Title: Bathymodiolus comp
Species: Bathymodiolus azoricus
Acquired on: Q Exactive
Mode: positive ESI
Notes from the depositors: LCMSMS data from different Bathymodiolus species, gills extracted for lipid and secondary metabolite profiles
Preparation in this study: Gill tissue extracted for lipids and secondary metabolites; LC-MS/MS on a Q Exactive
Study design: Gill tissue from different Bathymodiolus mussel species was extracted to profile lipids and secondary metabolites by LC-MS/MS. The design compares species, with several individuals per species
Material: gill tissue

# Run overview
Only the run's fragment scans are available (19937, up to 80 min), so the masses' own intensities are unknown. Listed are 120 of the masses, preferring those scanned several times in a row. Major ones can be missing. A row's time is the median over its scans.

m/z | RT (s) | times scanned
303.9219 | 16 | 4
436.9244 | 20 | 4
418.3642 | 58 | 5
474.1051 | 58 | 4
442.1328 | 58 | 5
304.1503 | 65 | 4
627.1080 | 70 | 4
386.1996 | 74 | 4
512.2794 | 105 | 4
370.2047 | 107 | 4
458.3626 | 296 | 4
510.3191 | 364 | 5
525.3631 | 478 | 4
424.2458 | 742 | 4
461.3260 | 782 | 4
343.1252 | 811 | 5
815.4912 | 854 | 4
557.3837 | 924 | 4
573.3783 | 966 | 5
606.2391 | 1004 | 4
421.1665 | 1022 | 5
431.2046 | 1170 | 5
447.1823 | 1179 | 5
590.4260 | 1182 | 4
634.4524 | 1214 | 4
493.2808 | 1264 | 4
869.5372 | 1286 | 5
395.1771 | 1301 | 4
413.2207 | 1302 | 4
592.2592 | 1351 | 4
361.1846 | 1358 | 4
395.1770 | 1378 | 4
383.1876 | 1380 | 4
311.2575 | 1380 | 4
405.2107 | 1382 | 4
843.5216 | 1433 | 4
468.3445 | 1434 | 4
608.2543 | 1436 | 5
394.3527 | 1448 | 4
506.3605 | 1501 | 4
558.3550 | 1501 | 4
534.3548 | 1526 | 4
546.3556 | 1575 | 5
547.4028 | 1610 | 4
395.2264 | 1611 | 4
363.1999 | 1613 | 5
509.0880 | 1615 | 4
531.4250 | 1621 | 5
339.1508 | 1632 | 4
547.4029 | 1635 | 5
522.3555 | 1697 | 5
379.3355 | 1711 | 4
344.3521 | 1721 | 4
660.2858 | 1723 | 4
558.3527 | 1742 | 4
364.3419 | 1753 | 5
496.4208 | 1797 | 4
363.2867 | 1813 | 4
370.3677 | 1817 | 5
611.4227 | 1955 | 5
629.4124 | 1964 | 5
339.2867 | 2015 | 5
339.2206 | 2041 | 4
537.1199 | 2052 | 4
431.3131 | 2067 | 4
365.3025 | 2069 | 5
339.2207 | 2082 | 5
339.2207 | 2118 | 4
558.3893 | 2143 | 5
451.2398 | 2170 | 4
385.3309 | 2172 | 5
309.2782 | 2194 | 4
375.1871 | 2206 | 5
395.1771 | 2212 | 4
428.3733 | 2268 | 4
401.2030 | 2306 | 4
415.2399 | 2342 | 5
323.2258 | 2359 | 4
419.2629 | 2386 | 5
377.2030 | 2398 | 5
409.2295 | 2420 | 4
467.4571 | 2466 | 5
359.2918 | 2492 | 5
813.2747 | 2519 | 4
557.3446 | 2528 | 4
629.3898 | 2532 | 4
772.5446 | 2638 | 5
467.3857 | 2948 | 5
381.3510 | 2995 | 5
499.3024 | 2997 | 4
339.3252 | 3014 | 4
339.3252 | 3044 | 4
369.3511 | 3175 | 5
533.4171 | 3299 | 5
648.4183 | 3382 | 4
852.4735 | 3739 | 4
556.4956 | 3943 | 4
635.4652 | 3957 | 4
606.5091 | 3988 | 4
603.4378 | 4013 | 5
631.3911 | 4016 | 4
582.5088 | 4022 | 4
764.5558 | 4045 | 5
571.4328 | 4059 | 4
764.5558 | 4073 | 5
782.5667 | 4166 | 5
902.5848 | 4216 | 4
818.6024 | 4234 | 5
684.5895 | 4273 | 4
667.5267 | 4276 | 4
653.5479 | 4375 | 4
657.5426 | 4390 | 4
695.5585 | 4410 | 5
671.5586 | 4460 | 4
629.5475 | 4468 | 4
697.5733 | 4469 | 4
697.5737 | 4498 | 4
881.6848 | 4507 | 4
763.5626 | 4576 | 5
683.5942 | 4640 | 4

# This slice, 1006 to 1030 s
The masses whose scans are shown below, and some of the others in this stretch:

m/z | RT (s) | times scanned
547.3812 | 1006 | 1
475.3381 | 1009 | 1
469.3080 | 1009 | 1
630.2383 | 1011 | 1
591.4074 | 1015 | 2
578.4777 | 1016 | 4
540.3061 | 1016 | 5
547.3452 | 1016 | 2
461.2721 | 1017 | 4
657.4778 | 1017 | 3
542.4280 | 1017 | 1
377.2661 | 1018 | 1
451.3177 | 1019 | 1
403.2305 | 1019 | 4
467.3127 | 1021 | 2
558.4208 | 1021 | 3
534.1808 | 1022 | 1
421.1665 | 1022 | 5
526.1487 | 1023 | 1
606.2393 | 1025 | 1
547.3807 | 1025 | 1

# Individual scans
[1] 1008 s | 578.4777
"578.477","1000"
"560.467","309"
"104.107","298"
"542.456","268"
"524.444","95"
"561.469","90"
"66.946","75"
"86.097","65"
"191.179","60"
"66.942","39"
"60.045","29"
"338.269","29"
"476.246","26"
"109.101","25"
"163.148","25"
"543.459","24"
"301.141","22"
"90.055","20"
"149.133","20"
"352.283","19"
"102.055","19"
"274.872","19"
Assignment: Best ion formula, uncertain: C35H64NO5+.
Chance of each structure for C35H63NO5 [M+H]+:
  35-Amino-30,31,32,33,34-bacteriohopanepentol, CC(C(O)C(O)C(O)C(O)C(O)CN)C1CCC2(C)C1CCC1(C)C2CCC2C3(C)CCCC(C)(C)C3CCC21C: 7%
  CC1(C)CCCC2(C)C1CCC1(C)C2CCC2C3(C)CCC(C(CO)CC(O)C(O)C(O)C(O)CN)C3CCC21C: 4%
  not listed: 89%
Fragment ions:
  60.045 = C2H6NO+
  86.097 = C5H12N+
  90.055 = C3H8NO2+
  102.055 = C4H8NO2+
  104.107 = C5H14NO+
  109.101 = C8H13+
  149.133 = C11H17+
  163.148 = C12H19+
  191.179 = C14H23+
  338.269 = C20H36NO3+
  560.467 = C35H62NO4+ (loss of H2O)
  578.477 = C35H64NO5+ precursor

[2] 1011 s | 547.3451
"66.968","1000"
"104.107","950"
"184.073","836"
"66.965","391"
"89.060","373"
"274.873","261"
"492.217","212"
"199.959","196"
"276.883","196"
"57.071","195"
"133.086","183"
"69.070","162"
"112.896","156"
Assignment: Low-mass fragments fit 133.086 C6H13O3+, 104.107 C5H14NO+, 89.060 C4H9O2+, 69.070 C5H9+, 57.071 C4H9+. Possible markers: 133.086 (polyethylene glycol unit), 104.107 (choline), 89.060 (polyethylene glycol unit).

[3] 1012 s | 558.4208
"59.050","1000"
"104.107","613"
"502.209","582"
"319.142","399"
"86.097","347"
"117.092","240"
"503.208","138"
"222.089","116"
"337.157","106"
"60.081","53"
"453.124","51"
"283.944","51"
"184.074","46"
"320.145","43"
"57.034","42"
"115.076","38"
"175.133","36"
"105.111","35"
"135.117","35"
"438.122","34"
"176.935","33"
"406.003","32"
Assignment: Composition C27H60NO10+; not identified further.
Fragment ions:
  57.034 = C3H5O+
  59.050 = C3H7O+
  117.092 = C6H13O2+
  222.089 = C12H14O4+•

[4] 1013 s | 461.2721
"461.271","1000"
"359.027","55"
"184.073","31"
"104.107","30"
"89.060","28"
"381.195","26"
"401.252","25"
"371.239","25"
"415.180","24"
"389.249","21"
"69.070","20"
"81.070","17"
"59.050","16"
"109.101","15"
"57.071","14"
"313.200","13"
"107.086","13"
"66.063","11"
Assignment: Losses from the precursor: C2H4O2 to 401.252. Low-mass fragments fit 109.101 C8H13+, 107.086 C8H11+, 104.107 C5H14NO+, 89.060 C4H9O2+, 81.070 C6H9+, 69.070 C5H9+, 59.050 C3H7O+, 57.071 C4H9+. Possible markers: 104.107 (choline), 89.060 (polyethylene glycol unit).

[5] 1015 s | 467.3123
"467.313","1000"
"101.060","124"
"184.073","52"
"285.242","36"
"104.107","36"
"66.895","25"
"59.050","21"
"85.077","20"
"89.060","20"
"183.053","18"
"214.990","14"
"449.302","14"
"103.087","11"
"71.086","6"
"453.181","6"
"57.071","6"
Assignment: Low-mass fragments fit 104.107 C5H14NO+, 103.087 C4H11N2O+, 101.060 C5H9O2+, 89.060 C4H9O2+, 85.077 C4H9N2+, 71.086 C5H11+. Possible markers: 104.107 (choline), 89.060 (polyethylene glycol unit).

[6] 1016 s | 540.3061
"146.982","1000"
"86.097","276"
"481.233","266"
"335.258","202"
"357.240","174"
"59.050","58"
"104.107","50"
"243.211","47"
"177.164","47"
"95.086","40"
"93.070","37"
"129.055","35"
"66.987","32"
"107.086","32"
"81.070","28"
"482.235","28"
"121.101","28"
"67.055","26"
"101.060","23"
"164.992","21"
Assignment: A weak lead: LPC 18:3, C26H48NO7P, [M+Na]+.
Fragment ions:
  59.050 = C3H7O+
  86.097 = C5H12N+
  104.107 = C5H14NO+
  146.982 = C2H5NaO4P+
  177.164 = C13H21+
  243.211 = C18H27+
  357.240 = C21H34NaO3+
  481.233 = C23H39NaO7P+ (loss of C3H9N)

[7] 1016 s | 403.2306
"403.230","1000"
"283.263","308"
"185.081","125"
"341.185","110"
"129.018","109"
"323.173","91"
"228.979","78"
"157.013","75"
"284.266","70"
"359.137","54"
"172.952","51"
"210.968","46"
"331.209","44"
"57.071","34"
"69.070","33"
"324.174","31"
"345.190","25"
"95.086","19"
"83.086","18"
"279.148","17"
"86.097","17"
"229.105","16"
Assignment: Low-mass fragments fit 129.018 C5H5O4+, 95.086 C7H11+, 86.097 C5H12N+, 83.086 C6H11+, 69.070 C5H9+, 57.071 C4H9+.

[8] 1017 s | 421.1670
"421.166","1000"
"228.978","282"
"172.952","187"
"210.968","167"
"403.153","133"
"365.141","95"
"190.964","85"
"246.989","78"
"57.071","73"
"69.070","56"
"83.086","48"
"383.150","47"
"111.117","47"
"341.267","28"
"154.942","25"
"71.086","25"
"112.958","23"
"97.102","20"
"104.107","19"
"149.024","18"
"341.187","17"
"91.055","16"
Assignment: Low-mass fragments fit 111.117 C8H15+, 104.107 C5H14NO+, 97.102 C7H13+, 91.055 C7H7+, 83.086 C6H11+, 71.086 C5H11+, 69.070 C5H9+, 57.071 C4H9+.

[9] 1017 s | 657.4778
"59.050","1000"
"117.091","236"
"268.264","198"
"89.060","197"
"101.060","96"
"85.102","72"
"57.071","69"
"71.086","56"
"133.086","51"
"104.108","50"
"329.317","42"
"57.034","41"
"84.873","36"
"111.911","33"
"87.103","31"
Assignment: Tentatively PPG (11), CC(O)COC(C)COC(C)COC(C)COC(C)COC(C)COC(C)COC(C)COC(C)COC(C)COC(C)CO (C33H68O12, [M+H]+).
Chance of each structure for C33H68O12 [M+H]+:
  PPG (11), CC(O)COC(C)COC(C)COC(C)COC(C)COC(C)COC(C)COC(C)COC(C)COC(C)COC(C)CO: 68%
  not listed: 32%
Fragment ions:
  57.034 = C3H5O+
  57.071 = C4H9+
  59.050 = C3H7O+
  71.086 = C5H11+
  85.102 = C6H13+
  89.060 = C4H9O2+
  101.060 = C5H9O2+
  117.091 = C6H13O2+
  133.086 = C6H13O3+

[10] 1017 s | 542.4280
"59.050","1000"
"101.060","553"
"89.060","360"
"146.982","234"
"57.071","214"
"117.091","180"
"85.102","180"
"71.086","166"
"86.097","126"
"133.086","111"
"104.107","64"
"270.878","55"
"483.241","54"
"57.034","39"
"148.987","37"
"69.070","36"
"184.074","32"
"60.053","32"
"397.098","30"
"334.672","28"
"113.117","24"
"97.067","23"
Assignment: Low-mass fragments fit 133.086 C6H13O3+, 117.091 C6H13O2+, 104.107 C5H14NO+, 101.060 C5H9O2+, 89.060 C4H9O2+, 86.097 C5H12N+, 85.102 C6H13+, 71.086 C5H11+, 59.050 C3H7O+, 57.071 C4H9+. Possible markers: 89.060 (polyethylene glycol unit).

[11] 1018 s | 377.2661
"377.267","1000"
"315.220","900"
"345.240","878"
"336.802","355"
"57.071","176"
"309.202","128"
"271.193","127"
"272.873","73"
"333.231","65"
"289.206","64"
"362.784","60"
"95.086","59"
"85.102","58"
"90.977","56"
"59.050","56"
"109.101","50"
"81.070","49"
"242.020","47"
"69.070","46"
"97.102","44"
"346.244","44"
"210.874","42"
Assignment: Best ion formula, uncertain: C21H38NaO4+. This spectrum alone may not be enough to confirm it.

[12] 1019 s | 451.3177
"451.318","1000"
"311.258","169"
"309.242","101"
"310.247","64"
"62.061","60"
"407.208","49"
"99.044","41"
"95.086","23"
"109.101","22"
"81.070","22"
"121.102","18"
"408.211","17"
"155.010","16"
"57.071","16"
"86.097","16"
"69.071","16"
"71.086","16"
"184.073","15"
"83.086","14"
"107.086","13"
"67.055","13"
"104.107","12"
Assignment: Low-mass fragments fit 121.102 C9H13+, 109.101 C8H13+, 107.086 C8H11+, 104.107 C5H14NO+, 99.044 C5H7O2+, 95.086 C7H11+, 86.097 C5H12N+, 83.086 C6H11+, 81.070 C6H9+, 71.086 C5H11+, 69.071 C5H9+, 67.055 C5H7+, 62.061 C2H8NO+, 57.071 C4H9+.

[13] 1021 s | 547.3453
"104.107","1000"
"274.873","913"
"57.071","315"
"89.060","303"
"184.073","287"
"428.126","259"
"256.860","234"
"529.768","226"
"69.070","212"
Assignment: Composition C26H52NaO10+; not identified further. This ion alone may not settle the call.

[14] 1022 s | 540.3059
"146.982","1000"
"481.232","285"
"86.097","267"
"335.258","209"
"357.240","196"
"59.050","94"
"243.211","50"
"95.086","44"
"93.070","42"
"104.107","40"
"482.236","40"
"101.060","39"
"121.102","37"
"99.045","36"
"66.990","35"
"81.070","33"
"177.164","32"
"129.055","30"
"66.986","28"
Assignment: A weak lead: LPC 18:3, C26H48NO7P, [M+Na]+.
Fragment ions:
  59.050 = C3H7O+
  86.097 = C5H12N+
  93.070 = C7H9+
  95.086 = C7H11+
  104.107 = C5H14NO+
  146.982 = C2H5NaO4P+
  243.211 = C18H27+
  335.258 = C21H35O3+
  481.232 = C23H39NaO7P+ (loss of C3H9N)

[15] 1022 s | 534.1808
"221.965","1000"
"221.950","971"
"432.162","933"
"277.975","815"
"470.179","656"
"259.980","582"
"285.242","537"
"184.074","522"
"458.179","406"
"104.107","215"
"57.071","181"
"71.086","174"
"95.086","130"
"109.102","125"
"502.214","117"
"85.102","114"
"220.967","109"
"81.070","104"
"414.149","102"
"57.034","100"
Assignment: Low-mass fragments fit 104.107 C5H14NO+, 95.086 C7H11+, 85.102 C6H13+, 81.070 C6H9+, 71.086 C5H11+. Possible markers: 104.107 (choline).

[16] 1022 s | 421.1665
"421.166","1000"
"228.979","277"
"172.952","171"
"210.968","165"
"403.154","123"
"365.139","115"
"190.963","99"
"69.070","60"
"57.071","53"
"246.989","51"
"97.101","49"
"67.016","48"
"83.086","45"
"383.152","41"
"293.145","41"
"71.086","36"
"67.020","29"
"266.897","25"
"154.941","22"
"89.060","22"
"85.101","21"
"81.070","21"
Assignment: Low-mass fragments fit 97.101 C7H13+, 89.060 C4H9O2+, 85.101 C6H13+, 83.086 C6H11+, 81.070 C6H9+, 71.086 C5H11+, 69.070 C5H9+, 57.071 C4H9+.

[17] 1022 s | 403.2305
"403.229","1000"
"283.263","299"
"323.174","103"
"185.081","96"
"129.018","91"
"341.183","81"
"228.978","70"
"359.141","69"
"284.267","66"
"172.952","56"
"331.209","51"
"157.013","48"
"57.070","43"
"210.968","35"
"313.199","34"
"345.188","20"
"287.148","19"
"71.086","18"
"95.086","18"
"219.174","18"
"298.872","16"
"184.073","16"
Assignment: Low-mass fragments fit 95.086 C7H11+, 71.086 C5H11+, 57.070 C4H9+.

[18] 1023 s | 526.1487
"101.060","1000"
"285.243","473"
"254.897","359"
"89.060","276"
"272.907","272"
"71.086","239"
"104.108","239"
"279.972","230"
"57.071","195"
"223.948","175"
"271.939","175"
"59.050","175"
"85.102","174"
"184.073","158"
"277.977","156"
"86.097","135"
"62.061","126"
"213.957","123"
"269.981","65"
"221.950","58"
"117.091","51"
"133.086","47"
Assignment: Low-mass fragments fit 104.108 C5H14NO+, 101.060 C5H9O2+, 89.060 C4H9O2+, 86.097 C5H12N+, 85.102 C6H13+, 71.086 C5H11+, 62.061 C2H8NO+, 59.050 C3H7O+, 57.071 C4H9+. Possible markers: 104.108 (choline), 89.060 (polyethylene glycol unit).

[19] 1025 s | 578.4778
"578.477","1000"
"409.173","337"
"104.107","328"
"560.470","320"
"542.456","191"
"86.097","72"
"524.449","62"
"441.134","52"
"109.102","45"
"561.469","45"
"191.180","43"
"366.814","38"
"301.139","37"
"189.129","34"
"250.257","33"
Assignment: Best ion formula, uncertain: C35H64NO5+.
Fragment ions:
  86.097 = C5H12N+
  104.107 = C5H14NO+
  109.102 = C8H13+
  191.180 = C14H23+
  524.449 = C35H58NO2+ (loss of 3 H2O)
  560.470 = C35H62NO4+ (loss of H2O)
  578.477 = C35H64NO5+ precursor

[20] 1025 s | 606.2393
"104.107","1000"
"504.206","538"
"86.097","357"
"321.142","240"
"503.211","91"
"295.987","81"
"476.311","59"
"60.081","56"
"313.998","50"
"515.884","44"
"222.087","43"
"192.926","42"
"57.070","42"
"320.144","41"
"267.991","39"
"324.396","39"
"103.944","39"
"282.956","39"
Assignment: Low-mass fragments fit 104.107 C5H14NO+, 86.097 C5H12N+, 60.081 C3H10N+. Possible markers: 104.107 (choline), 86.097 (leucine or isoleucine immonium).

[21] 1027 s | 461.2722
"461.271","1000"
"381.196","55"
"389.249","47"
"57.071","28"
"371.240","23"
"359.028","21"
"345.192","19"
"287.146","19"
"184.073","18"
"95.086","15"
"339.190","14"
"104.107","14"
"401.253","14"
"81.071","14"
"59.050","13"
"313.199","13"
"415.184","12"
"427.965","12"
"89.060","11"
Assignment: Losses from the precursor: C2H4O2 to 401.253. Low-mass fragments fit 104.107 C5H14NO+, 95.086 C7H11+, 89.060 C4H9O2+, 81.071 C6H9+, 59.050 C3H7O+, 57.071 C4H9+. Possible markers: 104.107 (choline), 89.060 (polyethylene glycol unit).

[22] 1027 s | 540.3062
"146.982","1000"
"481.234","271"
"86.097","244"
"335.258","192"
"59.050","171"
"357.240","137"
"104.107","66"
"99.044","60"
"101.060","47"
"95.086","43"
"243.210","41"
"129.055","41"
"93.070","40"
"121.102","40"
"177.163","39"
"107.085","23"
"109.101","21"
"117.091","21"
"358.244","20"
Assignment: A weak lead: LPC 18:3, C26H48NO7P, [M+Na]+.
Fragment ions:
  59.050 = C3H7O+
  86.097 = C5H12N+
  93.070 = C7H9+
  95.086 = C7H11+
  99.044 = C5H7O2+
  101.060 = C5H9O2+
  104.107 = C5H14NO+
  129.055 = C6H9O3+
  146.982 = C2H5NaO4P+
  335.258 = C21H35O3+
  481.234 = C23H39NaO7P+ (loss of C3H9N)

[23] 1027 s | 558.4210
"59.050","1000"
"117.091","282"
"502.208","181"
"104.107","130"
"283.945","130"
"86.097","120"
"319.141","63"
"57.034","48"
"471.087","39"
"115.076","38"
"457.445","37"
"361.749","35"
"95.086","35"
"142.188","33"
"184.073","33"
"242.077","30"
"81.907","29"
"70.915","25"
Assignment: Tentatively PPG (9), CC(O)COC(C)COC(C)COC(C)COC(C)COC(C)COC(C)COC(C)COC(C)CO (C27H56O10, [M+NH4]+).
Chance of each structure for C27H56O10 [M+NH4]+:
  PPG (9), CC(O)COC(C)COC(C)COC(C)COC(C)COC(C)COC(C)COC(C)COC(C)CO: 55%
  not listed: 45%
Fragment ions:
  57.034 = C3H5O+
  59.050 = C3H7O+
  117.091 = C6H13O2+

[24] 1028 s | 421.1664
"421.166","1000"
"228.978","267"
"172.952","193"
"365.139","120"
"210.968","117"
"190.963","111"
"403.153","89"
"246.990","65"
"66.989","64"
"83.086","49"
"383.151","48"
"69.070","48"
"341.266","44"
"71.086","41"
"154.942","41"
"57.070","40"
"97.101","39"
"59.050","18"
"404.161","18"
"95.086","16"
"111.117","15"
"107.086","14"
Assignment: Low-mass fragments fit 111.117 C8H15+, 107.086 C8H11+, 97.101 C7H13+, 95.086 C7H11+, 83.086 C6H11+, 71.086 C5H11+, 69.070 C5H9+, 59.050 C3H7O+, 57.070 C4H9+.

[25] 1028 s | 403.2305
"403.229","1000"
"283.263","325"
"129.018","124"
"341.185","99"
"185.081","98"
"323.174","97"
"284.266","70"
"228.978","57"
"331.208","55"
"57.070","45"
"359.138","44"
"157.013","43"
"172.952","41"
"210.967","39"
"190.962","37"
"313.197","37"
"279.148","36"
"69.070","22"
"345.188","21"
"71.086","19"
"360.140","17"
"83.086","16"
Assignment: Low-mass fragments fit 71.086 C5H11+, 69.070 C5H9+, 57.070 C4H9+.

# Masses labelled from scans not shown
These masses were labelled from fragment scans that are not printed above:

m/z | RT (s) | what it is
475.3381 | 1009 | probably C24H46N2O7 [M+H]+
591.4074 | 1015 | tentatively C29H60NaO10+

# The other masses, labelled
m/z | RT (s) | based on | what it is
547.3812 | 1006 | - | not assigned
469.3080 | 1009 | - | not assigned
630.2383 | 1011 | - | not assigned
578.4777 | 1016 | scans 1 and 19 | tentatively C35H64NO5+
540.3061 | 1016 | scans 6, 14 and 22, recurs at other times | tentatively LPC 18:3, C26H48NO7P [M+Na]+ (perhaps background, or a peak's tail)
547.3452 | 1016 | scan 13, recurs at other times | probably C26H52NaO10+ (perhaps background, or a peak's tail)
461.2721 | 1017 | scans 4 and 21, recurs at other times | not assigned (perhaps background, or a peak's tail)
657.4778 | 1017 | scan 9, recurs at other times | tentatively PPG (11), C33H68O12 [M+H]+, usually a lab contaminant (perhaps background, or a peak's tail)
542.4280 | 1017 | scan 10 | not assigned
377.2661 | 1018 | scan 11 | tentatively C21H38NaO4+
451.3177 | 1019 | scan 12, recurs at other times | not assigned (perhaps background, or a peak's tail)
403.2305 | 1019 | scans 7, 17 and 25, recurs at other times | not assigned (perhaps background, or a peak's tail)
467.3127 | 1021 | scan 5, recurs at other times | not assigned (perhaps background, or a peak's tail)
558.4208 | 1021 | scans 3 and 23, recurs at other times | tentatively PPG (9), C27H56O10 [M+NH4]+, usually a lab contaminant (perhaps background, or a peak's tail)
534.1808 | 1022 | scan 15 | not assigned
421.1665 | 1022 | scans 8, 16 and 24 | not assigned
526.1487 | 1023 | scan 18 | not assigned
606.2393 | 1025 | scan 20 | not assigned
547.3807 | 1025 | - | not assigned